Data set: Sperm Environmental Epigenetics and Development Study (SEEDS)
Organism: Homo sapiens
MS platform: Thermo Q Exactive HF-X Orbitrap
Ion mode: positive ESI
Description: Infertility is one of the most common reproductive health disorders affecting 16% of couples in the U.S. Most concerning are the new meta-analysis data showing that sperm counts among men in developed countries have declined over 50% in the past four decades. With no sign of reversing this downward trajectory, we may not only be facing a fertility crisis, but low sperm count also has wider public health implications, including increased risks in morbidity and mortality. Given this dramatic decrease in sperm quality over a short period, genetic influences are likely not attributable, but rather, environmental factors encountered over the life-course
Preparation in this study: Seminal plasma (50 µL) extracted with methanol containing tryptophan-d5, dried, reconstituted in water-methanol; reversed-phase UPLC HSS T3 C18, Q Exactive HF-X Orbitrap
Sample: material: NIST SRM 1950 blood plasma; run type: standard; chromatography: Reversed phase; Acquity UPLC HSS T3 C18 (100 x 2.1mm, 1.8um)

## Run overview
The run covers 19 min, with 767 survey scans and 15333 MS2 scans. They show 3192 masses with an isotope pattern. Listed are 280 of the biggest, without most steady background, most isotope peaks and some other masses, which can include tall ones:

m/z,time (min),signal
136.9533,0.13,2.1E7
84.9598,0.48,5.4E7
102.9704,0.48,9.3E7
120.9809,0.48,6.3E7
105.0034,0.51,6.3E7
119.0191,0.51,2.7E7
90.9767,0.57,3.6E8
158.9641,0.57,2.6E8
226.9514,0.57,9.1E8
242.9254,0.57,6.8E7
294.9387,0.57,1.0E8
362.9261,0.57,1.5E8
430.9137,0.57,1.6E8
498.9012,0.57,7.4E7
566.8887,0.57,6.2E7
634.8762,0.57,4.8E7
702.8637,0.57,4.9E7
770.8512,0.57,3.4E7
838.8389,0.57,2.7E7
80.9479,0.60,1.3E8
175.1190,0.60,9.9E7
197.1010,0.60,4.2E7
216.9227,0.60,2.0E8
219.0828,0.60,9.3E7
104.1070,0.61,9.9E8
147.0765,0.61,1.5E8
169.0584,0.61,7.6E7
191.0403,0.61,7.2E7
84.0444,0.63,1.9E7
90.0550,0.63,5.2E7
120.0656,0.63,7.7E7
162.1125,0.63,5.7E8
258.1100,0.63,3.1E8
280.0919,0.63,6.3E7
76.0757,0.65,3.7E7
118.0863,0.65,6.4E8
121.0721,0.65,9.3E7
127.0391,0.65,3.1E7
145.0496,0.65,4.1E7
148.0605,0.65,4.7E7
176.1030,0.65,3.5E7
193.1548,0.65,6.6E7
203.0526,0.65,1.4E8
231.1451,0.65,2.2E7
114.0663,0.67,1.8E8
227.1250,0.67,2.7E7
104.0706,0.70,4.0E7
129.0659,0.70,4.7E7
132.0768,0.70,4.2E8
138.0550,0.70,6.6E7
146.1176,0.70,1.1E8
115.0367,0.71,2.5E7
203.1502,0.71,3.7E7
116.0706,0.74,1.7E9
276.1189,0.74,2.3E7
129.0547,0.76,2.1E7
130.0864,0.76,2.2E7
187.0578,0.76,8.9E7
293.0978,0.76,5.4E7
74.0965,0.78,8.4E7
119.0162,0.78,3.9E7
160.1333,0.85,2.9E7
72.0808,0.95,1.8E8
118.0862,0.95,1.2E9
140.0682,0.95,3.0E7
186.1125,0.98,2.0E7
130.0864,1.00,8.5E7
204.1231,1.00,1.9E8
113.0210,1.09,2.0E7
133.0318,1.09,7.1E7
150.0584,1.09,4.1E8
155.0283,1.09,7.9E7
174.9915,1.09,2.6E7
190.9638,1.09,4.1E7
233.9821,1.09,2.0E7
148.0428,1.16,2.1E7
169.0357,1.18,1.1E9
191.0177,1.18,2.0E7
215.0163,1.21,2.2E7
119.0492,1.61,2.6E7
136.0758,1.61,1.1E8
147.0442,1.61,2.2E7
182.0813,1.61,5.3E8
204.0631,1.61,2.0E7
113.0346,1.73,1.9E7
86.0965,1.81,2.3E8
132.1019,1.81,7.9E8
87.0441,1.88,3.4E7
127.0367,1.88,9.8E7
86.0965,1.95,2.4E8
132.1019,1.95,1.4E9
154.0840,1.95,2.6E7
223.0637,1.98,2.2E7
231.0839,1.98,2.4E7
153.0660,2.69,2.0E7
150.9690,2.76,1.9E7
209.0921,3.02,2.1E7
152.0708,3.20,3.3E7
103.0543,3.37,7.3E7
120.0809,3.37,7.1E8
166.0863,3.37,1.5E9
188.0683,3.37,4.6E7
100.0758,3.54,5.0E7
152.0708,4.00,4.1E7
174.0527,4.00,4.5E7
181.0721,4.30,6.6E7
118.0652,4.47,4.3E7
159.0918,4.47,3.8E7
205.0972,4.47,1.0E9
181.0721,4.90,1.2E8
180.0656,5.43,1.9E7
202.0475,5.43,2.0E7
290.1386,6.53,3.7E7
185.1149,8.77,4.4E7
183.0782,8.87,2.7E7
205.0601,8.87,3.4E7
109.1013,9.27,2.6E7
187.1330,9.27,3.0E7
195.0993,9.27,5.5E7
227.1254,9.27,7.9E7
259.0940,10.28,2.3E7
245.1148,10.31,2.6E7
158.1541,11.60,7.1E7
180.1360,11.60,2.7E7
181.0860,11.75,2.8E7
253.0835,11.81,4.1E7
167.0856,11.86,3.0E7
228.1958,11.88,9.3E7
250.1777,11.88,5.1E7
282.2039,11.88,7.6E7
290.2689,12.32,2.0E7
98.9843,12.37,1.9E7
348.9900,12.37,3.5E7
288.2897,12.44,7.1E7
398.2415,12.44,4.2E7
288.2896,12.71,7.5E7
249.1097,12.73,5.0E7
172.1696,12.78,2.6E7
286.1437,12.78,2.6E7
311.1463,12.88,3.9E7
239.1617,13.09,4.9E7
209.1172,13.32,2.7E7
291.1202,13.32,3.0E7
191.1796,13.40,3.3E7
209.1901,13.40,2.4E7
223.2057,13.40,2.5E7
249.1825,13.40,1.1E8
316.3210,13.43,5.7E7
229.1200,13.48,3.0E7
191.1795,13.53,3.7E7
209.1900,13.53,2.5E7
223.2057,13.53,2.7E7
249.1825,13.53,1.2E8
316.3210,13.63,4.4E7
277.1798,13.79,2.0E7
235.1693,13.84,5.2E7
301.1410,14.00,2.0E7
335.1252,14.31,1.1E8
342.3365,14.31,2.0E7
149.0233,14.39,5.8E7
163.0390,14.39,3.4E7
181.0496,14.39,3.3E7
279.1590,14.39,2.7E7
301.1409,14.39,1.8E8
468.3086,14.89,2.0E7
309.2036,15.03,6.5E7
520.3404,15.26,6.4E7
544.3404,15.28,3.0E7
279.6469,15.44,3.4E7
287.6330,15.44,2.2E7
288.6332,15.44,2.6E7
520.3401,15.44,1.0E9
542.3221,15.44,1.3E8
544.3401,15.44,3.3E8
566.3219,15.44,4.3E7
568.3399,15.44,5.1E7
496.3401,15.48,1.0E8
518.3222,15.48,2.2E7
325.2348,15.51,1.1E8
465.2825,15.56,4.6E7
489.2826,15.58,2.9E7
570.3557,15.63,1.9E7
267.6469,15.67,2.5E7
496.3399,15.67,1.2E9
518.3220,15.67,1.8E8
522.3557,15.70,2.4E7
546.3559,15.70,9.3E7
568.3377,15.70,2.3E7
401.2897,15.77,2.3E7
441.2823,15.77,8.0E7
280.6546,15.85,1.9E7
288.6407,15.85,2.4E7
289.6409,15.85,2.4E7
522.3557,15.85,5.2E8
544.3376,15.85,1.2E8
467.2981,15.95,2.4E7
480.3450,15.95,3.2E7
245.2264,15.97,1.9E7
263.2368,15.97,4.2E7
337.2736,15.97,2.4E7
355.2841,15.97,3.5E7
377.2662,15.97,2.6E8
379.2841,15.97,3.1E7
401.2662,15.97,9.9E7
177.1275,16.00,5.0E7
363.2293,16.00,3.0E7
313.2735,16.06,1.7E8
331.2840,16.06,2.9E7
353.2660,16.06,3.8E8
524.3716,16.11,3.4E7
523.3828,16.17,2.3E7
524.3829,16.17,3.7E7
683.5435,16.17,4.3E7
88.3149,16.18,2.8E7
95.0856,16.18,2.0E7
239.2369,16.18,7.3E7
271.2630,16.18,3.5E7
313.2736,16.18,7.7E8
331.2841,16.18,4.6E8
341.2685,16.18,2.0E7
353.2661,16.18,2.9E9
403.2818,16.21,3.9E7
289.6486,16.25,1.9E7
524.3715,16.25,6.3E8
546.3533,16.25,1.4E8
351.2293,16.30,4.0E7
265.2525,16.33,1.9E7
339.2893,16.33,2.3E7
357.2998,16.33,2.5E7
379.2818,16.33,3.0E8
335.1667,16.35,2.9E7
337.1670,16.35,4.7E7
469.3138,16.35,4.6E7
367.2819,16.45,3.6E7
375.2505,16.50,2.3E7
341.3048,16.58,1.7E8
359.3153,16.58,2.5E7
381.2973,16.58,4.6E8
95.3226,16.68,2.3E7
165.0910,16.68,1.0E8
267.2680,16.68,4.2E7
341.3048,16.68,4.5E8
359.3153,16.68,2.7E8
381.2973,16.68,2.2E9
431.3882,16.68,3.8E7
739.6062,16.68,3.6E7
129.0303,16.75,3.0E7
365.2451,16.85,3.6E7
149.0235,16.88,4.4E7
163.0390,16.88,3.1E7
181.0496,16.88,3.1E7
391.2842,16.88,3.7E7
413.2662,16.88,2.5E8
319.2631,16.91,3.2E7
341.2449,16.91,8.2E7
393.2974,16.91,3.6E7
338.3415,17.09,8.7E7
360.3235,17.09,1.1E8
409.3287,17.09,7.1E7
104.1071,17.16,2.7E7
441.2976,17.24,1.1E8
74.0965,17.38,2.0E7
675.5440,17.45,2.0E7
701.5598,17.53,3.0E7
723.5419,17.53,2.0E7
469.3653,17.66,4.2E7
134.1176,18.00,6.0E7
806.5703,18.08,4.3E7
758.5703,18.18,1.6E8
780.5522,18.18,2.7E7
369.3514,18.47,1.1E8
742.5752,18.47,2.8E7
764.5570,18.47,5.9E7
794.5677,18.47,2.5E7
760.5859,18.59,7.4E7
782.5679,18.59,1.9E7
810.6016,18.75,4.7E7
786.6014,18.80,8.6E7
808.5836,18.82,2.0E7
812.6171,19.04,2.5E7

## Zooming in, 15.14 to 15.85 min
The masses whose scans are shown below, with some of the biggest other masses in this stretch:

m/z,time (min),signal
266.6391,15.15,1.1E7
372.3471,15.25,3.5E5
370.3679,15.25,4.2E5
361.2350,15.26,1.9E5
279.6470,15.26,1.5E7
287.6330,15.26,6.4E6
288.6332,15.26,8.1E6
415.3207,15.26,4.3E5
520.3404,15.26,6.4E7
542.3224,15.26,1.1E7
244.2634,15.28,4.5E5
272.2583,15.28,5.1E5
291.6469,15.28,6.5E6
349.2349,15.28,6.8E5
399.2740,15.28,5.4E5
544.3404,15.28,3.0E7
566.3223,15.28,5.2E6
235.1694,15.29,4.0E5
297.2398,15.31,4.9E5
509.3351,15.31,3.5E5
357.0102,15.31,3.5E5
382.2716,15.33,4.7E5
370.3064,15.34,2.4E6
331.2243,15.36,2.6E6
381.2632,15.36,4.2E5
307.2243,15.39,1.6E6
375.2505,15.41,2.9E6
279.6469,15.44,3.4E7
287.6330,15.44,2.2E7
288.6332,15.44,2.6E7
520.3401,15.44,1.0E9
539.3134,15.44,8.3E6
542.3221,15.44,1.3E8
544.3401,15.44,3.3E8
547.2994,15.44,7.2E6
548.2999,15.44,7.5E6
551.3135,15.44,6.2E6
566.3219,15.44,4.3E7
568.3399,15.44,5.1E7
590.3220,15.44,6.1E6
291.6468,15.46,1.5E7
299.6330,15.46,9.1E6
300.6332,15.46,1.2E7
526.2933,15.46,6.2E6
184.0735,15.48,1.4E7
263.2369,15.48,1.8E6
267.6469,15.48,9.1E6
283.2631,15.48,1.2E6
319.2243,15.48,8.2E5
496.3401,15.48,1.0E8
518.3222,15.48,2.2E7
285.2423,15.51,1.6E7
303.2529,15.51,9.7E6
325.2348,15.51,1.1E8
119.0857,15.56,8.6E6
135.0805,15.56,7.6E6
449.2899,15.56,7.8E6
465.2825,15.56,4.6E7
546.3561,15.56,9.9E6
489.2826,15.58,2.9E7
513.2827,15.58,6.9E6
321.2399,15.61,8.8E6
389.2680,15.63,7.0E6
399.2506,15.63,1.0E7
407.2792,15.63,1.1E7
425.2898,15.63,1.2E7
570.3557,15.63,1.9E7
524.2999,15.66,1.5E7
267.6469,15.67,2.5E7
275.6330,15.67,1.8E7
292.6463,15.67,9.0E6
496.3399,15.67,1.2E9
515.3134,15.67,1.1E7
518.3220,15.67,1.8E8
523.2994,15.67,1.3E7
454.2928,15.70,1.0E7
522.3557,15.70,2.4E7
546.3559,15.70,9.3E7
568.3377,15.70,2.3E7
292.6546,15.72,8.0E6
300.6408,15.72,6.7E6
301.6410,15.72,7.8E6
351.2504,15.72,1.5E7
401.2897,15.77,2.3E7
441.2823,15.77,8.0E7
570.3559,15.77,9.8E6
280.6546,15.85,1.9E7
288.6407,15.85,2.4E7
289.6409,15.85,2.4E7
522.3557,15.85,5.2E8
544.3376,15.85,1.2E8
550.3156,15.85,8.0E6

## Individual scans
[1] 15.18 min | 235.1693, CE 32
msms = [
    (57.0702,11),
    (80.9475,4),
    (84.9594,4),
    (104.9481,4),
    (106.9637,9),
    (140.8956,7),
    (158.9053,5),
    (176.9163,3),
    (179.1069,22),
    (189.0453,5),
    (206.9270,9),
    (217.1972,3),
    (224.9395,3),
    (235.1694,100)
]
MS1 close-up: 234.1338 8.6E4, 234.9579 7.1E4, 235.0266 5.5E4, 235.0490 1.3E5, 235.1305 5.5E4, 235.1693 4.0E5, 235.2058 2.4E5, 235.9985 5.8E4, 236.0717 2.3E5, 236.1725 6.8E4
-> Ion formula C15H23O2+; adduct and structure open. The spectrum may be mixed.

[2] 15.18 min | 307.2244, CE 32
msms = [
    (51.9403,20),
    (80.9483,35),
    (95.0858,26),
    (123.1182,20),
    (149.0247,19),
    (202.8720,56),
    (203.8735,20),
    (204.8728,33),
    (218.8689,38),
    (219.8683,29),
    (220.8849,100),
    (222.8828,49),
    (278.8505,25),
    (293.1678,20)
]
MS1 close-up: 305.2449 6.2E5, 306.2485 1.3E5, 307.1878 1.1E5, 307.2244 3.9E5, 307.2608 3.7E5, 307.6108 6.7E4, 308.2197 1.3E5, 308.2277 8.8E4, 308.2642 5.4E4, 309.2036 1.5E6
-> Ion formula probably C17H32NaO3+. Another ion of the same compound would help confirm this. The spectrum may be mixed.

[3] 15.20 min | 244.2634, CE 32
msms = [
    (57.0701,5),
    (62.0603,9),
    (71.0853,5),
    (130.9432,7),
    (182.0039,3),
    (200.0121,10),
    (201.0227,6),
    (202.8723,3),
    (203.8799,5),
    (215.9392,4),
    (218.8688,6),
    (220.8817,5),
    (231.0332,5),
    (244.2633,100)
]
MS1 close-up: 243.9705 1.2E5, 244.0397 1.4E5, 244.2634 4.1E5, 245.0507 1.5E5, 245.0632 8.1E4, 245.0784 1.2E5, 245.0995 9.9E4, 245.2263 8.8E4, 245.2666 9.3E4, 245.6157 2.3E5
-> C15H34NO+; most likely C15H33NO as [M+H]+. No structure assigned.

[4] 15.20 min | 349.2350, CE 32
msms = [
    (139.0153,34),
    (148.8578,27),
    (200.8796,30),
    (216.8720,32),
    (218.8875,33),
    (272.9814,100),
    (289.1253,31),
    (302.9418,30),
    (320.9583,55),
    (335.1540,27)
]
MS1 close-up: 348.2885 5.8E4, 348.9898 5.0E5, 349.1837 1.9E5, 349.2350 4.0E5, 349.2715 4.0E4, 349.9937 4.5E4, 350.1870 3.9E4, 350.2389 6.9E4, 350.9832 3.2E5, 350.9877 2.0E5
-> Ion formula probably C19H34NaO4+. Another ion of the same compound would help confirm this. The spectrum may be mixed.

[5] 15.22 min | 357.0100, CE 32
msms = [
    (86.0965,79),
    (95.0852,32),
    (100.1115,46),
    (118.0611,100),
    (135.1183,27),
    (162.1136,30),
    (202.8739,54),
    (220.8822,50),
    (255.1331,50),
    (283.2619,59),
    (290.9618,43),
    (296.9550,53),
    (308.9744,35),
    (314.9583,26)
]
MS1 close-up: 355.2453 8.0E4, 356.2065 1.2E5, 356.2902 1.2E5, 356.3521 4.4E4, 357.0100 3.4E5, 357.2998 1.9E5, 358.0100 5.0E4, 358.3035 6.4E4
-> Reads as inorganic or metal-containing ion. This scan alone may not settle the call. The spectrum may be mixed.

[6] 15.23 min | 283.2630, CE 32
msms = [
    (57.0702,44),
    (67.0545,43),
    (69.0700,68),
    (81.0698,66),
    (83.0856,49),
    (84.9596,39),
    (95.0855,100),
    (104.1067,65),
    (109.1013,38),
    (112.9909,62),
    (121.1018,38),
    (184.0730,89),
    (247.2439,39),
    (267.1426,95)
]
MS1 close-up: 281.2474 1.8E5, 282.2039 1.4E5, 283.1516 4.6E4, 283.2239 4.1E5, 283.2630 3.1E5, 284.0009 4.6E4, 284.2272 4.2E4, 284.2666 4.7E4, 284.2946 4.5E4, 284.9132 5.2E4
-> Low-mass fragments fit 109.1013 C8H13+, 95.0855 C7H11+, 83.0856 C6H11+, 81.0698 C6H9+, 69.0700 C5H9+, 67.0545 C5H7+, 57.0702 C4H9+. Formula: undetermined. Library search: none. The spectrum may be mixed.

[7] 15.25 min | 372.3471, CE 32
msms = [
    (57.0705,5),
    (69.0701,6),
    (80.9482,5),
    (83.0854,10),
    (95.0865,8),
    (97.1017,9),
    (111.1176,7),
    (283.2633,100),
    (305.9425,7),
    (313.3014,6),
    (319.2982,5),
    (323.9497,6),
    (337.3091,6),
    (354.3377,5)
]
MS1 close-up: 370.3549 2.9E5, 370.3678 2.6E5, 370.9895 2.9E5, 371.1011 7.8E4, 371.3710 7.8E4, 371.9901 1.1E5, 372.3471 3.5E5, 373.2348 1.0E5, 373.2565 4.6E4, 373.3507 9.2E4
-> C22H46NO3+; most likely C22H42O3 as [M+NH4]+. No structure assigned.
Peaks: 354.3377 = C22H44NO2+ (H2O lost); 283.2633 = C18H35O2+ (C4H11NO lost); 111.1176 = C8H15+; 97.1017 = C7H13+; 95.0865 = C7H11+; 83.0854 = C6H11+; 69.0701 = C5H9+; 57.0705 = C4H9+

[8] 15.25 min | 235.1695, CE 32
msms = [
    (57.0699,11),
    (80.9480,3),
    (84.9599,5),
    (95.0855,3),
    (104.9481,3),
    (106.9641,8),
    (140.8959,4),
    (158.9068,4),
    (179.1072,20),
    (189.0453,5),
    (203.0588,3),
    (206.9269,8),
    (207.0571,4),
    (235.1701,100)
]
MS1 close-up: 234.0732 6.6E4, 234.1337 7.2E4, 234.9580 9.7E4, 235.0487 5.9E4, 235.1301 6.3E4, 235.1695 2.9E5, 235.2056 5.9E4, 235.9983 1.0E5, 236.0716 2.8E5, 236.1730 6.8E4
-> Ion formula C15H23O2+; adduct and structure open. The spectrum may be mixed.

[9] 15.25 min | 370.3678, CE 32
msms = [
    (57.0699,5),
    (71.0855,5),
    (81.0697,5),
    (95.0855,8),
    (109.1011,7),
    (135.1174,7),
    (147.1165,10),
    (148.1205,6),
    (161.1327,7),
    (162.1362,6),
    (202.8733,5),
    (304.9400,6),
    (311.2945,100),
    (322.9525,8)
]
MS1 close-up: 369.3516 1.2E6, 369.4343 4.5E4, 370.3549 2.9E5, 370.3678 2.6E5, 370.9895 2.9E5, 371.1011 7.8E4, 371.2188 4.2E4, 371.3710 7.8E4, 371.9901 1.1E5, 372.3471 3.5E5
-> Neutral losses: C3H9N to 311.2945. Tentative formulas, best first: C23H48NO2+ 0.79. The first would be C23H47NO2 as [M+H]+. If C23H48NO2+: assigned product ions: 311.2945 C20H39O2+, 161.1327 C12H17+, 147.1165 C11H15+, 135.1174 C10H15+, 109.1011 C8H13+, 95.0855 C7H11+, 81.0697 C6H9+, 71.0855 C5H11+, 57.0699 C4H9+. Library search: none. The spectrum may be mixed.

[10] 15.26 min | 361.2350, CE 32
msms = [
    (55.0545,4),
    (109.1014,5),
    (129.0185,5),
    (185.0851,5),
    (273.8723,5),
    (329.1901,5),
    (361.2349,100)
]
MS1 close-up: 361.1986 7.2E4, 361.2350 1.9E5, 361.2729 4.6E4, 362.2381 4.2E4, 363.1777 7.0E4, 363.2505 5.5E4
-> Ion formula probably C20H34NaO4+. Another ion of the same compound would help confirm this.

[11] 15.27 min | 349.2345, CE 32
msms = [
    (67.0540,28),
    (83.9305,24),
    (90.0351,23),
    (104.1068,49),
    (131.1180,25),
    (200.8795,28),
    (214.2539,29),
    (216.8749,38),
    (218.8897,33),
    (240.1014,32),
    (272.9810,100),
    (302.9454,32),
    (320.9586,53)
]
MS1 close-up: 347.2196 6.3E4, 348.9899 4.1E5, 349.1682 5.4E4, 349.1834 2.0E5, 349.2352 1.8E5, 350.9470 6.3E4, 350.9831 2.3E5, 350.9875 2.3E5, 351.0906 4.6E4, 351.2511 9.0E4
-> Low-mass fragments fit 131.1180 C6H15N2O+, 104.1068 C5H14NO+, 67.0540 C5H7+. Formula: undetermined. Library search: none. The spectrum may be mixed.

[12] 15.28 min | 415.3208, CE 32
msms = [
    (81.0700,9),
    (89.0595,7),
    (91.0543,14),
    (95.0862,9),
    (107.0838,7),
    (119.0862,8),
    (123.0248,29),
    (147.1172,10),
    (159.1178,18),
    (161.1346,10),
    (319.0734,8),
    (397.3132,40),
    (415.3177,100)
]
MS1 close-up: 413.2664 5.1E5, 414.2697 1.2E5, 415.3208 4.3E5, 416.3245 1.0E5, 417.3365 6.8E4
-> Low-mass fragments fit 147.1172 C11H15+, 91.0543 C7H7+, 89.0595 C4H9O2+, 81.0700 C6H9+. Formula: undetermined. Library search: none.

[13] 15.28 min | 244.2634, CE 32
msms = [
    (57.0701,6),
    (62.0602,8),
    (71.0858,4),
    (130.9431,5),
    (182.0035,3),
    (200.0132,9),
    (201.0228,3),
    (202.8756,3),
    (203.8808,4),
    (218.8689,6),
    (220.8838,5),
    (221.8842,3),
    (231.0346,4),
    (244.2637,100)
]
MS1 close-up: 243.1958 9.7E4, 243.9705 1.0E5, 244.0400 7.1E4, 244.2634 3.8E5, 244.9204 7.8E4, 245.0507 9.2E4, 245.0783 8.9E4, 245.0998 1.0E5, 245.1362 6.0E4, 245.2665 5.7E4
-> C15H34NO+; most likely C15H33NO as [M+H]+. No structure assigned.

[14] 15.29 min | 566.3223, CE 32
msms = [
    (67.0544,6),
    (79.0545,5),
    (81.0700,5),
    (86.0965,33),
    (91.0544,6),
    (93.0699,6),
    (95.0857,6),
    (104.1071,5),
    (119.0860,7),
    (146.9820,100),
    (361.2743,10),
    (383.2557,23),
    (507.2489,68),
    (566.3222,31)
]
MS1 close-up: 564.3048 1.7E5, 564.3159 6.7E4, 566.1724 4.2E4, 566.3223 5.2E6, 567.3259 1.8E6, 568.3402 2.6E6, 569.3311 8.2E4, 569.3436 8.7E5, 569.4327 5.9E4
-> C28H50NNaO7P+; most likely C28H50NO7P as [M+Na]+. No structure assigned.
Peaks: 566.3222 = precursor; 507.2489 = C25H41NaO7P+ (C3H9N lost); 361.2743 = C23H37O3+; 146.9820 = C2H5NaO4P+; 119.0860 = C9H11+; 104.1071 = C5H14NO+; 95.0857 = C7H11+; 93.0699 = C7H9+; 91.0544 = C7H7+; 86.0965 = C5H12N+; 81.0700 = C6H9+; 79.0545 = C6H7+; 67.0544 = C5H7+

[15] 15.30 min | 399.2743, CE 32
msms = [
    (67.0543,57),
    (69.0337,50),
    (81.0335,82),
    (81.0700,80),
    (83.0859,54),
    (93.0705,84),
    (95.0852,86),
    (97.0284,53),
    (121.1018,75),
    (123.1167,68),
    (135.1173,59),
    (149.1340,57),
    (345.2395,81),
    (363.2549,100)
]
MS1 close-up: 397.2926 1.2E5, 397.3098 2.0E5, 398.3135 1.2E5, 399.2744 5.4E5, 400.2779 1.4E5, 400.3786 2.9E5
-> Ion formula C22H39O6+; adduct and structure open.
Peaks: 135.1173 = C10H15+; 123.1167 = C9H15+; 121.1018 = C9H13+; 97.0284 = C5H5O2+; 95.0852 = C7H11+; 93.0705 = C7H9+; 83.0859 = C6H11+; 81.0700 = C6H9+; 81.0335 = C5H5O+; 69.0337 = C4H5O+; 67.0543 = C5H7+

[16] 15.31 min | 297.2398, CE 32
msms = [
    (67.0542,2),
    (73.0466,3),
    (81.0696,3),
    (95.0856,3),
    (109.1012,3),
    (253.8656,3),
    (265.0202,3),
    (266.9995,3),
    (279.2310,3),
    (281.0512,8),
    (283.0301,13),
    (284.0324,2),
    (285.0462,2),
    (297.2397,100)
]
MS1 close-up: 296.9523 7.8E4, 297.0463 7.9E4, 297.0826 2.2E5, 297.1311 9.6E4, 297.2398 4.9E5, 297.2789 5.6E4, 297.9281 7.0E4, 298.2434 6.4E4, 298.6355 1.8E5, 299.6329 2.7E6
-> Low-mass fragments fit 95.0856 C7H11+, 81.0696 C6H9+, 67.0542 C5H7+. Formula: undetermined. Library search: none. The spectrum may be mixed.

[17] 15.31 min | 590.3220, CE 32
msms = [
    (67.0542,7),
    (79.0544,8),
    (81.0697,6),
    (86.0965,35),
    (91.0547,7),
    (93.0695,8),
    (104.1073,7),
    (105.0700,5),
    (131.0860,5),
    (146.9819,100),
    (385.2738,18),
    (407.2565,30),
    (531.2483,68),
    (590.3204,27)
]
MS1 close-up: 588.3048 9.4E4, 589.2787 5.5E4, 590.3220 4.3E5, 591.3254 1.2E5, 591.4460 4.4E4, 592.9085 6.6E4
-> Tentatively the lipid LPC 22:6 (C30H50NO7P, [M+Na]+).
Peaks: 590.3204 = precursor; 531.2483 = C27H41NaO7P+ (C3H9N lost); 385.2738 = C25H37O3+; 146.9819 = C2H5NaO4P+; 131.0860 = C10H11+; 105.0700 = C8H9+; 104.1073 = C5H14NO+; 93.0695 = C7H9+; 91.0547 = C7H7+; 86.0965 = C5H12N+; 81.0697 = C6H9+; 79.0544 = C6H7+; 67.0542 = C5H7+

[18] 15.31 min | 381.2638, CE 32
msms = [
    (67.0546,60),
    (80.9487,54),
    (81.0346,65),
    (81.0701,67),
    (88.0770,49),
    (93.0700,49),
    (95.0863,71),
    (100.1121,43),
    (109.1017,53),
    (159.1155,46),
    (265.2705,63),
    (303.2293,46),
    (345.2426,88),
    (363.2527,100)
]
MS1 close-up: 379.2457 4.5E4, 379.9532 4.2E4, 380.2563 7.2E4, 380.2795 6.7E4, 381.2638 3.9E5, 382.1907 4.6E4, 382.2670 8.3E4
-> Ion formula probably C22H37O5+.
Chance of each structure for C22H36O5 [M+H]+: CC1C=C(CCCCCCCCCCCCC2C(=O)OC(C)C2O)C(=O)O1 (0.10); something else (0.90)
Peaks: 363.2527 = C22H35O4+ (H2O lost); 345.2426 = C22H33O3+ (2 H2O lost); 109.1017 = C8H13+; 95.0863 = C7H11+; 93.0700 = C7H9+; 81.0701 = C6H9+; 67.0546 = C5H7+

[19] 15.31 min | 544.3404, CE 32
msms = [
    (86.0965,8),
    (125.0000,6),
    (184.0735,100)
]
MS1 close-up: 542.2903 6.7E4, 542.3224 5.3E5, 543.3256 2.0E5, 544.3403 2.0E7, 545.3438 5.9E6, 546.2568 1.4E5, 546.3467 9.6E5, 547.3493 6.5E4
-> Elutes with scan 14, and together they fit one molecule, C28H50NO7P, as [M+Na]+ there and [M+H]+ here. Tentatively the lipid LPC 20:4 (C28H50NO7P, [M+H]+).
Peaks: 184.0735 = C5H15NO4P+; 125.0000 = C2H6O4P+; 86.0965 = C5H12N+

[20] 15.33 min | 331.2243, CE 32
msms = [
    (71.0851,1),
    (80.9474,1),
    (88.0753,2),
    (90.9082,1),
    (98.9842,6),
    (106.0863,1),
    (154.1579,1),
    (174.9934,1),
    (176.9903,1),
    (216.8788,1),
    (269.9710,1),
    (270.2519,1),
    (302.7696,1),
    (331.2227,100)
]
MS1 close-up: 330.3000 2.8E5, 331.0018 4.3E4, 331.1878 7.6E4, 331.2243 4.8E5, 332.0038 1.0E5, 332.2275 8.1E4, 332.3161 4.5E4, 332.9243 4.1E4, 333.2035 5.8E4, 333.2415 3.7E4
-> Low-mass fragments fit 106.0863 C4H12NO2+, 88.0753 C4H10NO+, 71.0851 C5H11+. Formula: undetermined. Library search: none.

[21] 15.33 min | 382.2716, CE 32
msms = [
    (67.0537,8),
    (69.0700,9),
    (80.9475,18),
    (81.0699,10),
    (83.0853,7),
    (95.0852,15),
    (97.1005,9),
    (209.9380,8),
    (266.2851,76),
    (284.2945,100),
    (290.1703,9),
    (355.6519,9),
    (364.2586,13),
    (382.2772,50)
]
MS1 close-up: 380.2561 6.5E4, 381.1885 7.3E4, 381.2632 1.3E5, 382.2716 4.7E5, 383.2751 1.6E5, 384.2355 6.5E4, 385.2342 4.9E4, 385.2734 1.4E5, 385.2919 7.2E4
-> Ion formula C20H41KNO3+; adduct and structure open. Another ion of the same compound would help confirm this.
Peaks: 284.2945 = C18H38NO+ (C2H3KO2 lost); 266.2851 = C18H36N+ (C2H5KO3 lost); 97.1005 = C7H13+; 95.0852 = C7H11+; 83.0853 = C6H11+; 81.0699 = C6H9+; 69.0700 = C5H9+; 67.0537 = C5H7+

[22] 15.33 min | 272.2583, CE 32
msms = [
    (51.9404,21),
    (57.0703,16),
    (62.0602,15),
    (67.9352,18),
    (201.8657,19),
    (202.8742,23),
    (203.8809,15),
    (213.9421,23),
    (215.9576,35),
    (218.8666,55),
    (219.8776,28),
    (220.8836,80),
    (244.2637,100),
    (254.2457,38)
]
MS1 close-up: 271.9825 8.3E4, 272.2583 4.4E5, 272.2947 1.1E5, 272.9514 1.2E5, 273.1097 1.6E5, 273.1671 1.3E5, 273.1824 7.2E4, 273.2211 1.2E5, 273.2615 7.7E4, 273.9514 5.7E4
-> Neutral losses: CO to 244.2637. Low-mass fragments fit 62.0602 C2H8NO+, 57.0703 C4H9+. Formula: undetermined. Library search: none.

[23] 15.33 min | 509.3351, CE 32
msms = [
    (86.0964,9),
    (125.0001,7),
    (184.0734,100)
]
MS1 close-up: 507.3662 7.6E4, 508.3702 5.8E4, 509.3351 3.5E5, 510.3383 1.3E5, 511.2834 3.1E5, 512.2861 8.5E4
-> Ion formula C24H50N2O7P+; adduct and structure open.
Chance of each structure for C24H49N2O7P [M+H]+: CCCCCCCCCCCCCCCC(=O)NC(COP(=O)([O-])OCC[N+](C)(C)C)C(=O)O (0.14); something else (0.86)
Peaks: 184.0734 = C5H15NO4P+; 125.0001 = C2H6O4P+; 86.0964 = C5H12N+

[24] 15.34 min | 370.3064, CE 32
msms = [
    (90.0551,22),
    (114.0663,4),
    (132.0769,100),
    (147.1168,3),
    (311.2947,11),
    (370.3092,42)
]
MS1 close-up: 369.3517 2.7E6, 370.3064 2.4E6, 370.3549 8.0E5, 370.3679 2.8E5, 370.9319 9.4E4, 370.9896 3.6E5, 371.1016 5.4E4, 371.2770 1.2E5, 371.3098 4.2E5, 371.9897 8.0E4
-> C20H40N3O3+; most likely C20H39N3O3 as [M+H]+. No structure assigned.
Peaks: 370.3092 = precursor; 132.0769 = C4H10N3O2+; 90.0551 = C3H8NO2+

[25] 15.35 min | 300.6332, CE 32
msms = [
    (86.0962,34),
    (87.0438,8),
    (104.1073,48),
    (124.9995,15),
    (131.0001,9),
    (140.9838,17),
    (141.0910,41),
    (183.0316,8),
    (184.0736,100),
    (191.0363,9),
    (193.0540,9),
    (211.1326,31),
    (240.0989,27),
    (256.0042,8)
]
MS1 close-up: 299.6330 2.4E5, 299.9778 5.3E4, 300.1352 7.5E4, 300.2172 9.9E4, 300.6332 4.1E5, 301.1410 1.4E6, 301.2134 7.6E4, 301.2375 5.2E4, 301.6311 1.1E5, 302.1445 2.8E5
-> Low-mass fragments fit 87.0438 C4H7O2+, 86.0962 C5H12N+. Formula: undetermined. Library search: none. The spectrum may be mixed.

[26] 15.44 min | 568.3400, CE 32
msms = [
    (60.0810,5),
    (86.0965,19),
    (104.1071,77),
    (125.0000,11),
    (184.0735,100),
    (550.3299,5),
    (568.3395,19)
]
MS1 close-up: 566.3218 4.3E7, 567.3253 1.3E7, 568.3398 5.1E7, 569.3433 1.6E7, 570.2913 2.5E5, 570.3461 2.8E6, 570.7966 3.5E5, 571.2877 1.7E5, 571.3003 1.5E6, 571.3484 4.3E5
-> Appears at about the same time as scan 17, and together they fit one molecule, C30H50NO7P, as [M+Na]+ there and [M+H]+ here. LPC 22:6, C30H50NO7P, [M+H]+; lysophosphatidylcholine by its class-specific fragments. The chain is known only by its carbons and double bonds.
Peaks: 568.3395 = precursor; 550.3299 = C30H49NO6P+ (H2O lost); 184.0735 = C5H15NO4P+; 125.0000 = C2H6O4P+; 104.1071 = C5H14NO+; 86.0965 = C5H12N+; 60.0810 = C3H10N+

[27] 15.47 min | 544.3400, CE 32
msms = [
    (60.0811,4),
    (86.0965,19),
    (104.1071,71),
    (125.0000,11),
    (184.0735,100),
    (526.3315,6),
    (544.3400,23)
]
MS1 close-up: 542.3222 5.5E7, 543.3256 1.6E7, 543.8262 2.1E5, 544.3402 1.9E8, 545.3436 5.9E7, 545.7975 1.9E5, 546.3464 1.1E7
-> LPC 20:4, C28H50NO7P, [M+H]+; lysophosphatidylcholine by its class-specific fragments. Double-bond position and branching are not determined.
Peaks: 544.3400 = precursor; 526.3315 = C28H49NO6P+ (H2O lost); 184.0735 = C5H15NO4P+; 125.0000 = C2H6O4P+; 104.1071 = C5H14NO+; 86.0965 = C5H12N+; 60.0811 = C3H10N+

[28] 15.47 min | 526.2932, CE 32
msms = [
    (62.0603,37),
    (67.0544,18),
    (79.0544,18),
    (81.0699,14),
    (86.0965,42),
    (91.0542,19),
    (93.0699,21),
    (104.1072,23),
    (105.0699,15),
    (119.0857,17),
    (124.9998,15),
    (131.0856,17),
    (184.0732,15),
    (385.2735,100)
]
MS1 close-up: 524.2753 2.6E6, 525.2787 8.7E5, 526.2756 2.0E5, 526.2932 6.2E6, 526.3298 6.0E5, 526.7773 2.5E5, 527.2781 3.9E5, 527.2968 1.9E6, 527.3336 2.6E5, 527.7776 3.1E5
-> Ion formula C27H45NO7P+; adduct and structure open. Class: Glycerophospholipids.
Peaks: 385.2735 = C25H37O3+ (C2H8NO4P lost); 184.0732 = C5H15NO4P+; 131.0856 = C10H11+; 124.9998 = C2H6O4P+; 119.0857 = C9H11+; 105.0699 = C8H9+; 104.1072 = C5H14NO+; 93.0699 = C7H9+; 91.0542 = C7H7+; 86.0965 = C5H12N+; 81.0699 = C6H9+; 79.0544 = C6H7+; 67.0544 = C5H7+; 62.0603 = C2H8NO+

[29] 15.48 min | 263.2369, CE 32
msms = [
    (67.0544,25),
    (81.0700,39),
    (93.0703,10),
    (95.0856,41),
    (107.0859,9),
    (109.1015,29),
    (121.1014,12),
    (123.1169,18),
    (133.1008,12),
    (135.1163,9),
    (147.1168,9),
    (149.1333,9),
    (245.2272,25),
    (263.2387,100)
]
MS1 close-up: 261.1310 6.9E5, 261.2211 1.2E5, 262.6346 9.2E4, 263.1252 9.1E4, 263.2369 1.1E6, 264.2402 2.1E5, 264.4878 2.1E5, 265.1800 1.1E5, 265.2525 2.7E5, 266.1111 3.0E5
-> Ion formula C18H31O+; adduct and structure open. Class: Fatty Acyls.
Peaks: 263.2387 = precursor; 245.2272 = C18H29+ (H2O lost); 149.1333 = C11H17+ (C7H14O lost); 147.1168 = C11H15+ (C7H16O lost); 135.1163 = C10H15+ (C8H16O lost); 133.1008 = C10H13+ (C8H18O lost); 123.1169 = C9H15+ (C9H16O lost); 121.1014 = C9H13+ (C9H18O lost); 109.1015 = C8H13+ (C10H18O lost); 107.0859 = C8H11+ (C10H20O lost); 95.0856 = C7H11+ (C11H20O lost); 93.0703 = C7H9+ (C11H22O lost); 81.0700 = C6H9+ (C12H22O lost); 67.0544 = C5H7+ (C13H24O lost)

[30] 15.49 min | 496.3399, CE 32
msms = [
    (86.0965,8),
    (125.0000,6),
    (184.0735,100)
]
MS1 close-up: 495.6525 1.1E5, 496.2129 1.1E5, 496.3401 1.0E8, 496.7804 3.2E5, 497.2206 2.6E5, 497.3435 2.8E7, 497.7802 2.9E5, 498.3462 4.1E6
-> Ion formula C24H51NO7P+; adduct and structure open.
Peaks: 184.0735 = C5H15NO4P+; 125.0000 = C2H6O4P+; 86.0965 = C5H12N+

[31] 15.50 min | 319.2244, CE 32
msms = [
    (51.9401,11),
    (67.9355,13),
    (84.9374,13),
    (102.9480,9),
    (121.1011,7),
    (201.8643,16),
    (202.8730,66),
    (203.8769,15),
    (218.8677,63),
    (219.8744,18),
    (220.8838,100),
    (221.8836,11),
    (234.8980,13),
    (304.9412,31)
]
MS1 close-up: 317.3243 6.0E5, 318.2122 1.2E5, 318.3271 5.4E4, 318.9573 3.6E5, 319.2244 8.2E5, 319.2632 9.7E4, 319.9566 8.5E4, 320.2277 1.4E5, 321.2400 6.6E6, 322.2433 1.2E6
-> Low-mass fragments fit 121.1011 C9H13+. Formula: undetermined. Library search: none.

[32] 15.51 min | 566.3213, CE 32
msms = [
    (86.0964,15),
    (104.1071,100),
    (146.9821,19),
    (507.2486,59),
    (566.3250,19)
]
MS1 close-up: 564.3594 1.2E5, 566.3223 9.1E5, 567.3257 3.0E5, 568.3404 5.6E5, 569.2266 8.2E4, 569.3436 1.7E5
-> Elutes with scan 27, and the two masses fit one molecule, C28H50NO7P, as [M+H]+ there and [M+Na]+ here. Tentatively the lipid LPC 20:4 (C28H50NO7P, [M+Na]+).
Peaks: 566.3250 = precursor; 507.2486 = C25H41NaO7P+ (C3H9N lost); 146.9821 = C2H5NaO4P+; 104.1071 = C5H14NO+; 86.0964 = C5H12N+

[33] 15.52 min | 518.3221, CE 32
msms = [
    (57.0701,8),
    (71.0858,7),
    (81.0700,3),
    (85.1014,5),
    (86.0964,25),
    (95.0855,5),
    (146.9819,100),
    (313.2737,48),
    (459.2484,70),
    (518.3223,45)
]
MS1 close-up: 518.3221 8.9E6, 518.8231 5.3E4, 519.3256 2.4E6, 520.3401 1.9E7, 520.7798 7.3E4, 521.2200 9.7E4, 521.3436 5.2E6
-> Probably LPC 16:0, C24H50NO7P, as [M+Na]+.
Peaks: 518.3223 = precursor; 459.2484 = C21H41NaO7P+ (C3H9N lost); 313.2737 = C19H37O3+; 146.9819 = C2H5NaO4P+; 95.0855 = C7H11+; 86.0964 = C5H12N+; 85.1014 = C6H13+; 71.0858 = C5H11+; 57.0701 = C4H9+

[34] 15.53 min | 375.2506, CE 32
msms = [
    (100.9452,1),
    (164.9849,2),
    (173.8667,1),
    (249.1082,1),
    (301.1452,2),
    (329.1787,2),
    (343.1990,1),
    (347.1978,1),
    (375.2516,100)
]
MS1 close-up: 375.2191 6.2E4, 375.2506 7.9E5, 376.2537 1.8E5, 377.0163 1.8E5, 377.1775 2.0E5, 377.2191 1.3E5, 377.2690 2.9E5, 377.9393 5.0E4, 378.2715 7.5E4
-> Ion formula C21H36NaO4+; adduct and structure open. Another ion of the same compound would help confirm this.

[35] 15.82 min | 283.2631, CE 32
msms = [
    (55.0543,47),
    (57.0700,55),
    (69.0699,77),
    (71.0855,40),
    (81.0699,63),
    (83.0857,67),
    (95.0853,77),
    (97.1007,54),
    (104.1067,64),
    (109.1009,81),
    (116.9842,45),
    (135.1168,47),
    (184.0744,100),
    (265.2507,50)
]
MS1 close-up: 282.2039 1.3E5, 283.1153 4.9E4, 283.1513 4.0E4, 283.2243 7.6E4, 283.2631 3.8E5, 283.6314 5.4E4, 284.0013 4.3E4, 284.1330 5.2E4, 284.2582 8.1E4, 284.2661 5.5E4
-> Low-mass fragments fit 109.1009 C8H13+, 97.1007 C7H13+, 95.0853 C7H11+, 83.0857 C6H11+, 81.0699 C6H9+, 71.0855 C5H11+, 69.0699 C5H9+, 57.0700 C4H9+, 55.0543 C4H7+. Formula: undetermined. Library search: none.

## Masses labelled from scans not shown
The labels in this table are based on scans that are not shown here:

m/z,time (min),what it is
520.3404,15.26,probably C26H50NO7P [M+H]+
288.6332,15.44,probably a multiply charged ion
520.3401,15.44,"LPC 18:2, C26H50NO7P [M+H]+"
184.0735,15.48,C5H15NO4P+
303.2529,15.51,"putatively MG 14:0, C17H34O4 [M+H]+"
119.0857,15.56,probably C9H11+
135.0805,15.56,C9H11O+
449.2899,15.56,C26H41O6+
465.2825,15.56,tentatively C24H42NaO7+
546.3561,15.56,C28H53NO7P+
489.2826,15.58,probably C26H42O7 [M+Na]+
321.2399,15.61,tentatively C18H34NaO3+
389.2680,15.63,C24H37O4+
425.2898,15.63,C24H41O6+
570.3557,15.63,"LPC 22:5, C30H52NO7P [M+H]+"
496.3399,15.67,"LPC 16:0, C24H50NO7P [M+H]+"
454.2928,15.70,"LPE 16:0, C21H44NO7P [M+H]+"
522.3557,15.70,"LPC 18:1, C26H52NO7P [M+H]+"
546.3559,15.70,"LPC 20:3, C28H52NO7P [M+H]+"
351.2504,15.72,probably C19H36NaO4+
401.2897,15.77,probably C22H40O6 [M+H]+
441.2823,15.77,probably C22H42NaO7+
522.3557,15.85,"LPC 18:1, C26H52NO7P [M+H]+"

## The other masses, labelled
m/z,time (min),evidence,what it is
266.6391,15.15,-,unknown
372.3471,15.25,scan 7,probably C22H42O3 [M+NH4]+
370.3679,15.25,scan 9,unknown
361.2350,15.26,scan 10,tentatively C20H34NaO4+
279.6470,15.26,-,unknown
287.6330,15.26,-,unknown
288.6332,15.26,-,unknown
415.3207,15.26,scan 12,unknown
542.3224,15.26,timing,probably [M+Na]+ of the molecule that gives 520.3404 (C26H50NO7P)
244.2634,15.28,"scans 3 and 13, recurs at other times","probably C15H33NO [M+H]+ (perhaps background, or a peak's tail)"
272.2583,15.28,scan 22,unknown
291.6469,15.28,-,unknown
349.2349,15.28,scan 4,tentatively C19H34NaO4+ (the spectrum may be mixed)
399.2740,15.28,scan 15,C22H39O6+
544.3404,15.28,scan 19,"tentatively LPC 20:4, C28H50NO7P [M+H]+"
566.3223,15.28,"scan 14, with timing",probably [M+Na]+ of the molecule that gives 544.3404 (tentatively LPC 20:4)
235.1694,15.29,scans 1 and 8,probably C15H23O2+ (the spectrum may be mixed)
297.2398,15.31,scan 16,unknown
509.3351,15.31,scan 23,C24H50N2O7P+
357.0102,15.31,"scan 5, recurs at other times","probably an inorganic or metal-containing ion (perhaps background, or a peak's tail)"
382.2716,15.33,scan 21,probably C20H41KNO3+
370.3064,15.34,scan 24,probably C20H39N3O3 [M+H]+
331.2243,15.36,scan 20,unknown
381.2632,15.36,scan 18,tentatively C22H37O5+
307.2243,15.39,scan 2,tentatively C17H32NaO3+ (the spectrum may be mixed)
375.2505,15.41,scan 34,probably C21H36NaO4+
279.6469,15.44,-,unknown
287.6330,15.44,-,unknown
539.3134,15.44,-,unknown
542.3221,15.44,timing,probably [M+Na]+ of the molecule that gives 520.3401 (LPC 18:2)
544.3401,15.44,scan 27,"LPC 20:4, C28H50NO7P [M+H]+"
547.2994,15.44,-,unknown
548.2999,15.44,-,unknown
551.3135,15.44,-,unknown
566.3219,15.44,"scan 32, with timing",probably [M+Na]+ of the molecule that gives 544.3401 (LPC 20:4)
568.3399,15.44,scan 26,"LPC 22:6, C30H50NO7P [M+H]+"
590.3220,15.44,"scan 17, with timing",probably [M+Na]+ of the molecule that gives 568.3399 (LPC 22:6)
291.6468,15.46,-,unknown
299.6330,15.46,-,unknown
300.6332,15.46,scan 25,unknown
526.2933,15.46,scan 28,C27H45NO7P+
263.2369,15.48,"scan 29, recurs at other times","C18H31O+ (perhaps background, or a peak's tail)"
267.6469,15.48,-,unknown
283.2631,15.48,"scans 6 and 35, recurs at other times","unknown (perhaps background, or a peak's tail)"
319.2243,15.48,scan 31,unknown
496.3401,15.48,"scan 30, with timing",probably [M+H]+ of the molecule that gives 518.3222 (likely LPC 16:0)
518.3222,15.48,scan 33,"likely LPC 16:0, C24H50NO7P [M+Na]+"
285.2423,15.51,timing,probably [M+H-H2O]+ of the molecule that gives 303.2529 (putatively MG 14:0)
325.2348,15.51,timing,probably [M+Na]+ of the molecule that gives 303.2529 (putatively MG 14:0)
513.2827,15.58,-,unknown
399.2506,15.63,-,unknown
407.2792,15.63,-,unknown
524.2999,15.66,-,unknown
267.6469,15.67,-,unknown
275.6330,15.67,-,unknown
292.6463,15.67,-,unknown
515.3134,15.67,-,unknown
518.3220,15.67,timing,probably [M+Na]+ of the molecule that gives 496.3399 (LPC 16:0)
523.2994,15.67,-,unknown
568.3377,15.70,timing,probably [M+Na]+ of the molecule that gives 546.3559 (LPC 20:3)
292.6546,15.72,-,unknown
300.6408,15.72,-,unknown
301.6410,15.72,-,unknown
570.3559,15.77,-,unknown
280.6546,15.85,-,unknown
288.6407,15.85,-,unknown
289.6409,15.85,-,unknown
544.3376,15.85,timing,probably [M+Na]+ of the molecule that gives 522.3557 (LPC 18:1)
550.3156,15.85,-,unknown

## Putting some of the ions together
- At 15.26 min, 2 masses probably come from one molecule, C26H50NO7P: 520.3404 [M+H]+ and 542.3224 [M+Na]+.
- At 15.28 min, 2 masses probably come from one molecule, tentatively LPC 20:4 (C28H50NO7P): 544.3404 [M+H]+ and 566.3223 [M+Na]+.
- At 15.44 min, 2 masses probably come from one molecule, LPC 20:4 (C28H50NO7P): 544.3401 [M+H]+ and 566.3219 [M+Na]+.
- At 15.44 min, 2 masses probably come from one molecule, LPC 22:6 (C30H50NO7P): 568.3399 [M+H]+ and 590.3220 [M+Na]+.
- At 15.44 min, 2 masses probably come from one molecule, LPC 18:2 (C26H50NO7P): 520.3401 [M+H]+ and 542.3221 [M+Na]+.
- At 15.48 min, 2 masses probably come from one molecule, likely LPC 16:0 (C24H50NO7P): 518.3222 [M+Na]+ and 496.3401 [M+H]+.
- At 15.51 min, 3 masses probably come from one molecule, putatively MG 14:0 (C17H34O4): 303.2529 [M+H]+, 325.2348 [M+Na]+ and 285.2423 [M+H-H2O]+.
- At 15.67 min, 2 masses probably come from one molecule, LPC 16:0 (C24H50NO7P): 496.3399 [M+H]+ and 518.3220 [M+Na]+.
- At 15.70 min, 2 masses probably come from one molecule, LPC 20:3 (C28H52NO7P): 546.3559 [M+H]+ and 568.3377 [M+Na]+.
- At 15.85 min, 2 masses probably come from one molecule, LPC 18:1 (C26H52NO7P): 522.3557 [M+H]+ and 544.3376 [M+Na]+.